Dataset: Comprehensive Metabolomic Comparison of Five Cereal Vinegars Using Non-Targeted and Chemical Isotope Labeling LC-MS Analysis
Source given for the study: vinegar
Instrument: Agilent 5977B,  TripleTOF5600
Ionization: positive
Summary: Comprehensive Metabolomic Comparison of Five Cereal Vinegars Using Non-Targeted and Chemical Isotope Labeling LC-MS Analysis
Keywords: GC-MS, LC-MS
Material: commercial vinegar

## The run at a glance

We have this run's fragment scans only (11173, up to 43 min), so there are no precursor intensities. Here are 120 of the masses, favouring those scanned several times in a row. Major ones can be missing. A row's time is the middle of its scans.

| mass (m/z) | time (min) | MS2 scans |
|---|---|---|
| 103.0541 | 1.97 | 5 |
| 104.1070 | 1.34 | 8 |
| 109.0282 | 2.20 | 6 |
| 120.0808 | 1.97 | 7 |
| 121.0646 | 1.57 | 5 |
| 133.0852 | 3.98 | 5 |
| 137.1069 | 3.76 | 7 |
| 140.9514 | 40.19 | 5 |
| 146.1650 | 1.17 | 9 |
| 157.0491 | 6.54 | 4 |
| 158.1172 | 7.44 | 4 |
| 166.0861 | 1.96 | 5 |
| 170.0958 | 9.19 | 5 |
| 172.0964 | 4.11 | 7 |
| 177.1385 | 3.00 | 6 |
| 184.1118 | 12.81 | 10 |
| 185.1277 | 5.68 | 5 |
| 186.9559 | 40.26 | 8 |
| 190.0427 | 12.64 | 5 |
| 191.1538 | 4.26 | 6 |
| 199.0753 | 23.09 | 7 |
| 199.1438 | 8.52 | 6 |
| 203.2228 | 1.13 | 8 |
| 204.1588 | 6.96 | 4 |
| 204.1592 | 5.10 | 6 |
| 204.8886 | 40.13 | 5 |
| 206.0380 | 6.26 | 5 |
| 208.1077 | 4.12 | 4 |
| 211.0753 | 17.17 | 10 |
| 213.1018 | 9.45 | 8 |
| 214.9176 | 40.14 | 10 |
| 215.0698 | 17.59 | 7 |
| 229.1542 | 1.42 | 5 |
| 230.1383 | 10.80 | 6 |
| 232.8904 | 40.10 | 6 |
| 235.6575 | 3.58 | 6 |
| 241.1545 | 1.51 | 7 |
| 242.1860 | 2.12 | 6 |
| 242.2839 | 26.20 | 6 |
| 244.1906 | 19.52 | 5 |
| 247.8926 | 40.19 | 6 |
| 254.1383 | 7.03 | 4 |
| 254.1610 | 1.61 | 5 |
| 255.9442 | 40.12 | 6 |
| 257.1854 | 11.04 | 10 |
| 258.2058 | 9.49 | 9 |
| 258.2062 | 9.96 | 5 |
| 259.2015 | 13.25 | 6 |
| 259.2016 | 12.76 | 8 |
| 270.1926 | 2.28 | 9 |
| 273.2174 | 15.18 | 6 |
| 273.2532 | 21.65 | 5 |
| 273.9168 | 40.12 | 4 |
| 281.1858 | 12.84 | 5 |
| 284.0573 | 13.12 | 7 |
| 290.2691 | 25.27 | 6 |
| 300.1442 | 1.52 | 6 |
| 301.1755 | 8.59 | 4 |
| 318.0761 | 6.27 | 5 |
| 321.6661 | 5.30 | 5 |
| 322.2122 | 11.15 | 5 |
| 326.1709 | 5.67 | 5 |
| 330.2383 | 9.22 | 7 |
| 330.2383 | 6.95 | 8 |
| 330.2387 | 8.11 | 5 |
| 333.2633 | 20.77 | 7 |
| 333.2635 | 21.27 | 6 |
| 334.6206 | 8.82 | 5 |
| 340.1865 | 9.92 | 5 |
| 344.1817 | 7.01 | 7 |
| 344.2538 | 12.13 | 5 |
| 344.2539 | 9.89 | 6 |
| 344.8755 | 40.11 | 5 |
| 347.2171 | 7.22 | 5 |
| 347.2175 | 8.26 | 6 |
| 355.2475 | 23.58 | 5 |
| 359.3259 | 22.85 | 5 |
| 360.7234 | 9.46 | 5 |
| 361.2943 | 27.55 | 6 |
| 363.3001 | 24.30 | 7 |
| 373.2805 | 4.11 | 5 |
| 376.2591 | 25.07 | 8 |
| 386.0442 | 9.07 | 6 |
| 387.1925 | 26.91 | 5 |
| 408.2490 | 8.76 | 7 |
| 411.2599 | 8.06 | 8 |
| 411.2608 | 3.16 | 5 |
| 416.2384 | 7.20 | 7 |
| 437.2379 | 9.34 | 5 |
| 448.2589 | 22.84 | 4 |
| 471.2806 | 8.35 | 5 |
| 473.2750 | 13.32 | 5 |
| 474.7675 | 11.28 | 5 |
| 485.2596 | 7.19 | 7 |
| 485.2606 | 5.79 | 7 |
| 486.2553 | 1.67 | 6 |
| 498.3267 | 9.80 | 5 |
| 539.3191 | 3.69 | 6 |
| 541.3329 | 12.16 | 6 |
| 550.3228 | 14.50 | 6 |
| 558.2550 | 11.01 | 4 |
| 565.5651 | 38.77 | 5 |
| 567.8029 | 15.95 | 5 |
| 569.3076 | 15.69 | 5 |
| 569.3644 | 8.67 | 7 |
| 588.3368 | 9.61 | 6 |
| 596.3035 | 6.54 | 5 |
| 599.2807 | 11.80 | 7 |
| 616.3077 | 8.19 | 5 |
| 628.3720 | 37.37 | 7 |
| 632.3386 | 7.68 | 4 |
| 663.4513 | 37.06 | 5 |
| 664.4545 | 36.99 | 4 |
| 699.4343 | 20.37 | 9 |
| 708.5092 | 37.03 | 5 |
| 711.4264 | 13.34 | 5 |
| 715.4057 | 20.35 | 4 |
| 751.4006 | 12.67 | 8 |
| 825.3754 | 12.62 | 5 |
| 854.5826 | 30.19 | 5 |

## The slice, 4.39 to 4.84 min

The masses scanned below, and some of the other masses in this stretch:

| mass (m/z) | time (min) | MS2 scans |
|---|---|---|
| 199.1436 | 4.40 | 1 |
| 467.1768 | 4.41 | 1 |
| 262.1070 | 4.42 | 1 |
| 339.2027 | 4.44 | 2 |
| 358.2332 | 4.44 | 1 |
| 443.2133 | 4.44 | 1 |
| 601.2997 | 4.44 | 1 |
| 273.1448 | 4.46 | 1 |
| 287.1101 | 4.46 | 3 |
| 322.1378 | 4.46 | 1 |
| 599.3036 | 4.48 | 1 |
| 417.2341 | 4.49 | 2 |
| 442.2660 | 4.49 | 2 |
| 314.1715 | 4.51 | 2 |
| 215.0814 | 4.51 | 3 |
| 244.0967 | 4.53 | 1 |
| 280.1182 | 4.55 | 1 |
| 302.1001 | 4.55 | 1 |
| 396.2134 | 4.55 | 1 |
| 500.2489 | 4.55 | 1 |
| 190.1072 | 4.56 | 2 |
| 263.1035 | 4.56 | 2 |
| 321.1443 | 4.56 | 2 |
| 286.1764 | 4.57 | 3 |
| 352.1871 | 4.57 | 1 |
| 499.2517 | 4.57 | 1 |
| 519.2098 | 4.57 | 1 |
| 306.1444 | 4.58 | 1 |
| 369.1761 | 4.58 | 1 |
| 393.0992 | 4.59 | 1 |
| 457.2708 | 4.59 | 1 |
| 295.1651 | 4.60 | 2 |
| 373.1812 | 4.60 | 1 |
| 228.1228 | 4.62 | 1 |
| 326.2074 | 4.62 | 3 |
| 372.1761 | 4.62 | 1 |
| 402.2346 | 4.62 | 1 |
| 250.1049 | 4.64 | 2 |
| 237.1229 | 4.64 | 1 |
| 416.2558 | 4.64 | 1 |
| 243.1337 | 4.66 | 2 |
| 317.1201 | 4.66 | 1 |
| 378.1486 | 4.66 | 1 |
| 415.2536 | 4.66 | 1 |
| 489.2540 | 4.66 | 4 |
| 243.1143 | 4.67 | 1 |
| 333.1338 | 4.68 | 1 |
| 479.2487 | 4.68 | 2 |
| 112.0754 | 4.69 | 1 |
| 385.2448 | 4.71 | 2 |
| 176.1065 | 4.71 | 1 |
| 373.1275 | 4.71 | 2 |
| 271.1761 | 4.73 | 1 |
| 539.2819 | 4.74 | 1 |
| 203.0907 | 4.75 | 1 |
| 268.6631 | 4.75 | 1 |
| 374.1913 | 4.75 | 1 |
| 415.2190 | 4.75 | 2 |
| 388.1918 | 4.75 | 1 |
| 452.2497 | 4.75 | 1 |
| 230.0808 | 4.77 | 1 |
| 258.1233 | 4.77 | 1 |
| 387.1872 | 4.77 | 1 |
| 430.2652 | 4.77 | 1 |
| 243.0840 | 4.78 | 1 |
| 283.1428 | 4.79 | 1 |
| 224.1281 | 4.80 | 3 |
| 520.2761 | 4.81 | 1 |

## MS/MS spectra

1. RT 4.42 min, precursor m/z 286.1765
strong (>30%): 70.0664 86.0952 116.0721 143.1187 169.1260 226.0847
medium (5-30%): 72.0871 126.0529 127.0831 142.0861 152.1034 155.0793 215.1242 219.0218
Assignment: Likely formula C13H23N3O4 ([M+H]+, ion C13H24N3O4+).

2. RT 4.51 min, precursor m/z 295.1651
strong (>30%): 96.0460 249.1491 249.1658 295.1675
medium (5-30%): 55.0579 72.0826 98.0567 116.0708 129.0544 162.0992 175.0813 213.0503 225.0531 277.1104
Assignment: Tentative composition C15H23N2O4+.

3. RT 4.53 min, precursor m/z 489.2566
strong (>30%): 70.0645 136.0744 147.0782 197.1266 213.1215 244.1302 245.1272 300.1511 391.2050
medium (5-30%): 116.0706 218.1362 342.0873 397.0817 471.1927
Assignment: Fragments with one fitting formula: 116.0706 C5H10NO2+, 70.0645 C4H8N+. Often a marker: 70.0645 (proline immonium); isomers are possible. No confident formula. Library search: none.

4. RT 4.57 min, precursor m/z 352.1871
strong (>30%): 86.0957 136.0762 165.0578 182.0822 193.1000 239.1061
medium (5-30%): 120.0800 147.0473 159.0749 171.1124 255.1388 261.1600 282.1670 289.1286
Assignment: Likely formula C17H25N3O5 ([M+H]+, ion C17H26N3O5+). Likely class: Polypeptides.
Peak assignments:
- m/z 261.1600 C15H21N2O2+ (C2H5NO3 lost)
- m/z 255.1388 C15H17N3O+•
- m/z 239.1061 C16H15O2+
- m/z 193.1000 C15H13+
- m/z 182.0822 C9H12NO3+ (C8H14N2O2 lost)
- m/z 171.1124 C8H15N2O2+ (C9H11NO3 lost)
- m/z 165.0578 C12H7N+•
- m/z 136.0762 C8H10NO+
- m/z 120.0800 C8H10N+
- m/z 86.0957 C5H12N+
Possible structures for C17H25N3O5 [M+H]+ (probability):
- Leu-Gly-Tyr, CC(C)CC(N)C(=O)NCC(=O)NC(Cc1ccc(O)cc1)C(=O)O (0.51)
- Ile-Gly-Tyr, CCC(C)C(N)C(=O)NCC(=O)NC(Cc1ccc(O)cc1)C(=O)O (0.07)
- Gly-Leu-Tyr, CC(C)CC(NC(=O)CN)C(=O)NC(Cc1ccc(O)cc1)C(=O)O (0.04)
- other (0.38)

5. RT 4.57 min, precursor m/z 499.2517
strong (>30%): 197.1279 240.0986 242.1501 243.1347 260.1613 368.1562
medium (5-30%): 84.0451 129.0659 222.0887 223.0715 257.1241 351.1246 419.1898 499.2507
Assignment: Likely formula C21H34N6O8 ([M+H]+, ion C21H35N6O8+). Likely class: Polypeptides.
Peak assignments:
- m/z 499.2507 precursor
- m/z 419.1898 C15H27N6O8+ (C6H8 lost)
- m/z 368.1562 C15H22N5O6+ (C6H13NO2 lost)
- m/z 351.1246 C10H19N6O8+ (C11H16 lost)
- m/z 260.1613 C11H22N3O4+
- m/z 242.1501 C11H20N3O3+
- m/z 240.0986 C10H14N3O4+
- m/z 222.0887 C10H12N3O3+
- m/z 197.1279 C10H17N2O2+
- m/z 129.0659 C5H9N2O2+
- m/z 84.0451 C4H6NO+

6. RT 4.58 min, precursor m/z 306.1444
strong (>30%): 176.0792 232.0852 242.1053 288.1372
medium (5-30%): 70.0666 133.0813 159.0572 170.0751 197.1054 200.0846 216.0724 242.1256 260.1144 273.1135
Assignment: Tentative composition C15H20N3O4+.
Peak assignments:
- m/z 260.1144 C14H16N2O3+•
- m/z 242.1256 C11H18N2O4+•
- m/z 242.1053 C14H14N2O2+•
- m/z 232.0852 C12H12N2O3+•
- m/z 200.0846 C13H12O2+•
- m/z 197.1054 C10H15NO3+•

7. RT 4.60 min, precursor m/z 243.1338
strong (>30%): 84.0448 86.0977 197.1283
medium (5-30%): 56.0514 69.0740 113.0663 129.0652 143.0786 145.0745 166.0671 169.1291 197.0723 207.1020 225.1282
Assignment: Precursor loses CH2O2 to 197.1283. Ranked ion formulas (unconfirmed): C11H19N2O4+, score 0.90. The first would be C11H18N2O4 as [M+H]+. Assuming C11H19N2O4+: assigned ions: 197.1283 C10H17N2O2+, 129.0652 C5H9N2O2+, 86.0977 C5H12N+, 84.0448 C4H6NO+. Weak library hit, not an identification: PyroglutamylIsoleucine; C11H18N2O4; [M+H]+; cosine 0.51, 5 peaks.

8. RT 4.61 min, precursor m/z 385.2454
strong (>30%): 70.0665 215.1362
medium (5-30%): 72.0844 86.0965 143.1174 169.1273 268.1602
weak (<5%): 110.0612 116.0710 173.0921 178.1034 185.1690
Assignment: Tentative composition C18H33N4O5+. A better scan would help confirm this.

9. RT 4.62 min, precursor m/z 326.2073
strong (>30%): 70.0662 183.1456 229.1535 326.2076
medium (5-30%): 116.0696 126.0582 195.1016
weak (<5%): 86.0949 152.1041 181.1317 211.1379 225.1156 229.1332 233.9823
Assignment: Likely formula C16H27N3O4 ([M+H]+, ion C16H28N3O4+).
Peak assignments:
- m/z 326.2076 precursor
- m/z 229.1535 C11H21N2O3+ (C5H7NO lost)
- m/z 195.1016 C11H15O3+ (C5H13N3O lost)
- m/z 116.0696 C5H10NO2+
- m/z 70.0662 C4H8N+
Possible structures for C16H27N3O4 [M+H]+ (probability):
- Pro-Ile-Pro, CCC(C)C(NC(=O)C1CCCN1)C(=O)N1CCCC1C(=O)O (0.15)
- Ile-Pro-Pro, CCC(C)C(N)C(=O)N1CCCC1C(=O)N1CCCC1C(=O)O (0.08)
- Pro-Leu-Pro, CC(C)CC(NC(=O)C1CCCN1)C(=O)N1CCCC1C(=O)O (0.07)
- other (0.70)

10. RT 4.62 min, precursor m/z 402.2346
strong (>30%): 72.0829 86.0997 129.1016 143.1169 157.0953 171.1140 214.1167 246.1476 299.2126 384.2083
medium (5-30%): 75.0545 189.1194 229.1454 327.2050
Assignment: Likely formula C17H31N5O6 ([M+H]+, ion C17H32N5O6+). Likely class: Polypeptides.
Peak assignments:
- m/z 246.1476 C15H20NO2+
- m/z 229.1454 C12H21O4+ (C5H11N5O2 lost)
- m/z 171.1140 C8H15N2O2+
- m/z 129.1016 C6H13N2O+
- m/z 75.0545 C2H7N2O+

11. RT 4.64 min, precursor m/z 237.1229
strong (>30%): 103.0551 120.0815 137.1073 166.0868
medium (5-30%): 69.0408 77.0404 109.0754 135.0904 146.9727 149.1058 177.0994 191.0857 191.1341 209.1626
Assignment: Likely formula C12H16N2O3 ([M+H]+, ion C12H17N2O3+).
Peak assignments:
- m/z 166.0868 C9H12NO2+ (C3H5NO lost)
- m/z 137.1073 C8H13N2+ (C4H4O3 lost)
- m/z 120.0815 C8H10N+ (C4H7NO3 lost)
- m/z 109.0754 C6H9N2+ (C6H8O3 lost)
- m/z 103.0551 C8H7+ (C4H10N2O3 lost)
Possible structures for C12H16N2O3 [M+H]+ (probability):
- beta-Ala-Phe, NCCC(=O)NC(Cc1ccccc1)C(=O)O (0.29)
- Ala-phe, CC(N)C(=O)NC(Cc1ccccc1)C(=O)O (0.08)
- other (0.63)

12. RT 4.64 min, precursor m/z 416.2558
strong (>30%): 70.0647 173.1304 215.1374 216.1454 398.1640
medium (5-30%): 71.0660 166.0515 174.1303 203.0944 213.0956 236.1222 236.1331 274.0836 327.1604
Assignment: Tentative composition C19H35N4O6+. The selected precursor is its M+1 isotope peak.

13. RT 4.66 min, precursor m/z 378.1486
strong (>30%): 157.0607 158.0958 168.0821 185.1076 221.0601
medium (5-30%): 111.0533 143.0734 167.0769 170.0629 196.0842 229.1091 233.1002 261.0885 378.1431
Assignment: Fragments with one fitting formula: 157.0607 C6H9N2O3+. Ranked ion formulas (unconfirmed): C18H24N3O4S+, score 0.13. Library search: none.

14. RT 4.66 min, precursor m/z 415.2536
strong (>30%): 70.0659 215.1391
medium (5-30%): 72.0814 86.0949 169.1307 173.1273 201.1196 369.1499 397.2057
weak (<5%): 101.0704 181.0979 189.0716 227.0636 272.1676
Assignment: Likely formula C19H34N4O6 ([M+H]+, ion C19H35N4O6+).
Peak assignments:
- m/z 215.1391 C10H19N2O3+
- m/z 72.0814 C4H10N+
- m/z 70.0659 C4H8N+
Possible structures for C19H34N4O6 [M+H]+ (probability):
- CCC(C)C(NC(=O)C(N)CO)C(=O)N1CCCC1C(=O)NC(C(=O)O)C(C)C (in silico) (0.08)
- CC(C)CC(NC(=O)C(N)CO)C(=O)N1CCCC1C(=O)NC(C(=O)O)C(C)C (in silico) (0.04)
- other (0.88)

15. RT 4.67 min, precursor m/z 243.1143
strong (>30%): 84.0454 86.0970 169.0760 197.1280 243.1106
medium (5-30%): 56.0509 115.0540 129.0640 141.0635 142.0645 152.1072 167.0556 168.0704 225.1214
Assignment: Fragments with one fitting formula: 115.0540 C9H7+, 86.0970 C5H12N+, 84.0454 C4H6NO+. Often a marker: 86.0970 (leucine or isoleucine immonium), 84.0454 (glutamate or glutamine fragment); isomers are possible. No confident formula. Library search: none.

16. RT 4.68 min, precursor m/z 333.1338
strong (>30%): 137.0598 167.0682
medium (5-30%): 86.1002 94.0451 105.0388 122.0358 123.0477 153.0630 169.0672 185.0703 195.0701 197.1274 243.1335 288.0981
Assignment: Tentative composition C18H21O6+. Some main peaks are unassigned, so the spectrum may be mixed.

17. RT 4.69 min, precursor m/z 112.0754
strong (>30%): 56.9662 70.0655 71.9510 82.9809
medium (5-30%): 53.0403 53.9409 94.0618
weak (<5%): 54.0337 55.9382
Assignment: Composition C6H10NO+; not identified further. Some main peaks are unassigned, so the spectrum may be mixed.

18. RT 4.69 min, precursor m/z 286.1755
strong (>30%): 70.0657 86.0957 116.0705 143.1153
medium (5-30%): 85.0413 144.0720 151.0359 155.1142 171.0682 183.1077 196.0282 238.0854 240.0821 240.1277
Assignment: Tentative composition C13H24N3O4+. This spectrum alone may not be enough to confirm it.
Peak assignments:
- m/z 171.0682 C11H9NO+•
- m/z 116.0705 C5H10NO2+ (C8H14N2O2 lost)
- m/z 86.0957 C5H12N+
- m/z 70.0657 C4H8N+

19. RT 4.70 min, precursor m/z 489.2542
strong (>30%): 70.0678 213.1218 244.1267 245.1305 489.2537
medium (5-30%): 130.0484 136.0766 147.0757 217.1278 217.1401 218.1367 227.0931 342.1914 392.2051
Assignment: The ion at 245.1305 would be the monomer if this is a proton-bound dimer. Fragments with one fitting formula: 147.0757 C5H11N2O3+, 136.0766 C8H10NO+. No confident formula. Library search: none.

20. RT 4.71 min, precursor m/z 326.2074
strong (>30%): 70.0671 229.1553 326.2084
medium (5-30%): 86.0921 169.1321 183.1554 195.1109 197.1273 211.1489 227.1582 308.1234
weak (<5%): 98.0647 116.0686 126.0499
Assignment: Composition C16H28N3O4+; not identified further. A better scan would help confirm this.

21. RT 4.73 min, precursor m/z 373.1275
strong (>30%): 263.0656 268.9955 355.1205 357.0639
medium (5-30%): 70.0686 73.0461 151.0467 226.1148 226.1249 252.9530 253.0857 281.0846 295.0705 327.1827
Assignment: Tentative composition C20H21O7+. A better scan would help confirm this. Some main peaks are unassigned, so the spectrum may be mixed.

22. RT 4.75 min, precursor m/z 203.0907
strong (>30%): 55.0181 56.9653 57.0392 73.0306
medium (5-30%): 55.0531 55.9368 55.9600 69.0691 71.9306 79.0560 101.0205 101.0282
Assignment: Likely formula C9H14O5 ([M+H]+, ion C9H15O5+). Some main peaks are unassigned, so the spectrum may be mixed.

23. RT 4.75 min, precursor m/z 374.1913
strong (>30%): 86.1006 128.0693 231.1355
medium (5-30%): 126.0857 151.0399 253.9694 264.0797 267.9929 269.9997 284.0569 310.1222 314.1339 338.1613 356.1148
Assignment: No confident formula. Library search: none.

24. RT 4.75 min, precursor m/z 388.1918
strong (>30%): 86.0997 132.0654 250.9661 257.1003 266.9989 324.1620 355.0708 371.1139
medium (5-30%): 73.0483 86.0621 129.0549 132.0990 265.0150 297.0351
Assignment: Fragments with one fitting formula: 132.0654 C5H10NO3+. No confident formula. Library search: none.

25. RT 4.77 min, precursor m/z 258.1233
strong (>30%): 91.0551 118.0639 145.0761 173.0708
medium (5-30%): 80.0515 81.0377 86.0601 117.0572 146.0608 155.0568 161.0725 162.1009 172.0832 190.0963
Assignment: Likely formula C14H15N3O2 ([M+H]+, ion C14H16N3O2+).
Peak assignments:
- m/z 190.0963 C10H12N3O+ (C4H4O lost)
- m/z 173.0708 C10H9N2O+ (C4H7NO lost)
- m/z 146.0608 C9H8NO+ (C5H8N2O lost)
- m/z 145.0761 C9H9N2+ (C5H7NO2 lost)
- m/z 117.0572 C8H7N+•
- m/z 91.0551 C7H7+ (C7H9N3O2 lost)
- m/z 86.0601 C4H8NO+ (C10H8N2O lost)

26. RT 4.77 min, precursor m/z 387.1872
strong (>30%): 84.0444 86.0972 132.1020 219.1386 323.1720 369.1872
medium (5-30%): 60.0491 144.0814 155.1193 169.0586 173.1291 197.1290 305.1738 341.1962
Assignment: Tentative composition C16H27N4O7+.
Peak assignments:
- m/z 323.1720 C15H23N4O4+ (CH2O2 + H2O lost)
- m/z 219.1386 C14H19O2+ (C2H8N4O5 lost)
- m/z 197.1290 C10H17N2O2+ (C6H10N2O5 lost)
- m/z 173.1291 C8H17N2O2+
- m/z 144.0814 C10H10N+
- m/z 132.1020 C6H14NO2+
- m/z 86.0972 C5H12N+
- m/z 84.0444 C4H6NO+

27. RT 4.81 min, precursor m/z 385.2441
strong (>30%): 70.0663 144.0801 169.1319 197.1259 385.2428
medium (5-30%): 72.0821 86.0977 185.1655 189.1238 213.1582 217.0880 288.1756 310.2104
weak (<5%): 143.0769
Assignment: Likely formula C18H32N4O5 ([M+H]+, ion C18H33N4O5+). Likely class: Polypeptides.
Peak assignments:
- m/z 385.2428 precursor
- m/z 197.1259 C5H17N4O4+ (C13H16O lost)
- m/z 189.1238 C8H17N2O3+ (C10H16N2O2 lost)
- m/z 185.1655 C10H21N2O+
- m/z 144.0801 C10H10N+
- m/z 86.0977 C5H12N+
- m/z 70.0663 C4H8N+
Possible structures for C18H32N4O5 [M+H]+ (probability):
- CC(C)CC(NC(=O)C(NC(=O)C1CCCN1)C(C)C)C(=O)NCC(=O)O (in silico) (0.09)
- CCC(C)C(NC(=O)C(NC(=O)C1CCCN1)C(C)C)C(=O)NCC(=O)O (in silico) (0.06)
- other (0.85)

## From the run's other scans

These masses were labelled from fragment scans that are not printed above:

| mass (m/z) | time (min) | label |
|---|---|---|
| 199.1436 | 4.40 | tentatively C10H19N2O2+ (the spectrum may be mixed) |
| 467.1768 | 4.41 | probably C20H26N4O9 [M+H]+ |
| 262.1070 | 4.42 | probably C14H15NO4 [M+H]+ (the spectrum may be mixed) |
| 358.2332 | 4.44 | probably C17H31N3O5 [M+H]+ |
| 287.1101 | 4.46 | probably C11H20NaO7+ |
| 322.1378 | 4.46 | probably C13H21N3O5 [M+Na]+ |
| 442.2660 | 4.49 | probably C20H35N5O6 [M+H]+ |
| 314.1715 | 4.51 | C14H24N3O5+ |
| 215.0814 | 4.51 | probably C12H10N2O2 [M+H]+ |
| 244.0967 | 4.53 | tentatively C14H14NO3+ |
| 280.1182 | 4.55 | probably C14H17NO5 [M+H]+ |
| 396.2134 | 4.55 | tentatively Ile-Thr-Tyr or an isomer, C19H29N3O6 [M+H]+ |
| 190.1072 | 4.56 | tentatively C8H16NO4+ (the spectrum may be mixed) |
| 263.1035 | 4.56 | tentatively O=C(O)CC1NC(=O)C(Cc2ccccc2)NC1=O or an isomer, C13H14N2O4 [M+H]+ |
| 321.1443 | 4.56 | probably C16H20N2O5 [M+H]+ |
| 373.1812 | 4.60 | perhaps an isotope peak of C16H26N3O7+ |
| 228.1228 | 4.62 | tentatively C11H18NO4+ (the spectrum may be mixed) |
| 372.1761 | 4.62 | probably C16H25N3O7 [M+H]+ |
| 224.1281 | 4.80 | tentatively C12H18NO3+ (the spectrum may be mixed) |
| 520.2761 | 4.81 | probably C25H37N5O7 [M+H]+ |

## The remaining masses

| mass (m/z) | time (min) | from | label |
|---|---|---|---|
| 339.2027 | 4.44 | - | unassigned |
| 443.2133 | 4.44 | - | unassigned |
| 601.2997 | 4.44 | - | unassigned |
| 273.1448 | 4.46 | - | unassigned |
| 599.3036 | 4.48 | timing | probably [2M+H]+ of the molecule that gives 322.1378 (C13H21N3O5) |
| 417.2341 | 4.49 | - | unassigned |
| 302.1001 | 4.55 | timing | probably [M+Na]+ of the molecule that gives 280.1182 (C14H17NO5) |
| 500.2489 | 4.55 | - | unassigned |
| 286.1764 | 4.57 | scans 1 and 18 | probably C13H23N3O4 [M+H]+ |
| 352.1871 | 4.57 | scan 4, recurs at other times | probably C17H25N3O5 [M+H]+ (perhaps background, or a peak's tail) |
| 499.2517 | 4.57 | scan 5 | probably C21H34N6O8 [M+H]+ |
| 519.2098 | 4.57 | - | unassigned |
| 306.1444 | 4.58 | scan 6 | tentatively C15H20N3O4+ |
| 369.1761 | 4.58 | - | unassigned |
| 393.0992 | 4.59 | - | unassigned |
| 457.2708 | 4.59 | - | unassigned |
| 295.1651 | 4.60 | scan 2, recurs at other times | tentatively C15H23N2O4+ (perhaps background, or a peak's tail) |
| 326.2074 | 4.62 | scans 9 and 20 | probably C16H27N3O4 [M+H]+ |
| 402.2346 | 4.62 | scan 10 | probably C17H31N5O6 [M+H]+ |
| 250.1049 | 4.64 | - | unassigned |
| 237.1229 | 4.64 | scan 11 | probably C12H16N2O3 [M+H]+ |
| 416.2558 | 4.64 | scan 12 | perhaps an isotope peak of C19H35N4O6+ |
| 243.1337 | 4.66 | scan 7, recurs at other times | unassigned (perhaps background, or a peak's tail) |
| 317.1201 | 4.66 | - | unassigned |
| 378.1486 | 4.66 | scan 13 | unassigned |
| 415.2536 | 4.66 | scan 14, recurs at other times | probably C19H34N4O6 [M+H]+ (perhaps background, or a peak's tail) |
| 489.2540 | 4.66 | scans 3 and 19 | unassigned |
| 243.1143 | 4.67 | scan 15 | unassigned |
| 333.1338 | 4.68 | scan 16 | tentatively C18H21O6+ (the spectrum may be mixed) |
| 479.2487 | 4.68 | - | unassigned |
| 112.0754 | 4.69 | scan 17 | probably C6H10NO+ (the spectrum may be mixed) |
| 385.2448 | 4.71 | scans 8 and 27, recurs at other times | probably C18H32N4O5 [M+H]+ (perhaps background, or a peak's tail) |
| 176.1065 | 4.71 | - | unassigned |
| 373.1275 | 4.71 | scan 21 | tentatively C20H21O7+ (the spectrum may be mixed) |
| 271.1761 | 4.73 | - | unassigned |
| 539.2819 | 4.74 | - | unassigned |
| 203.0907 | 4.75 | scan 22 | probably C9H14O5 [M+H]+ (the spectrum may be mixed) |
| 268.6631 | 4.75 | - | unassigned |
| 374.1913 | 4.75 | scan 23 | unassigned |
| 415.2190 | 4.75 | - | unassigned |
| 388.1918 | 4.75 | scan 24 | unassigned |
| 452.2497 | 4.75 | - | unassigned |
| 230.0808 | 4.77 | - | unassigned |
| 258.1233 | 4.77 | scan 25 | probably C14H15N3O2 [M+H]+ |
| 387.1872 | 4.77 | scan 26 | tentatively C16H27N4O7+ |
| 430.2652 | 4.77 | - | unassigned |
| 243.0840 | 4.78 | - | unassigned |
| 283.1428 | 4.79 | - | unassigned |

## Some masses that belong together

- At 4.46 min, 2 masses probably come from one molecule, C13H21N3O5: 322.1378 [M+Na]+ and 599.3036 [2M+H]+.
- At 4.55 min, 2 masses probably come from one molecule, C14H17NO5: 280.1182 [M+H]+ and 302.1001 [M+Na]+.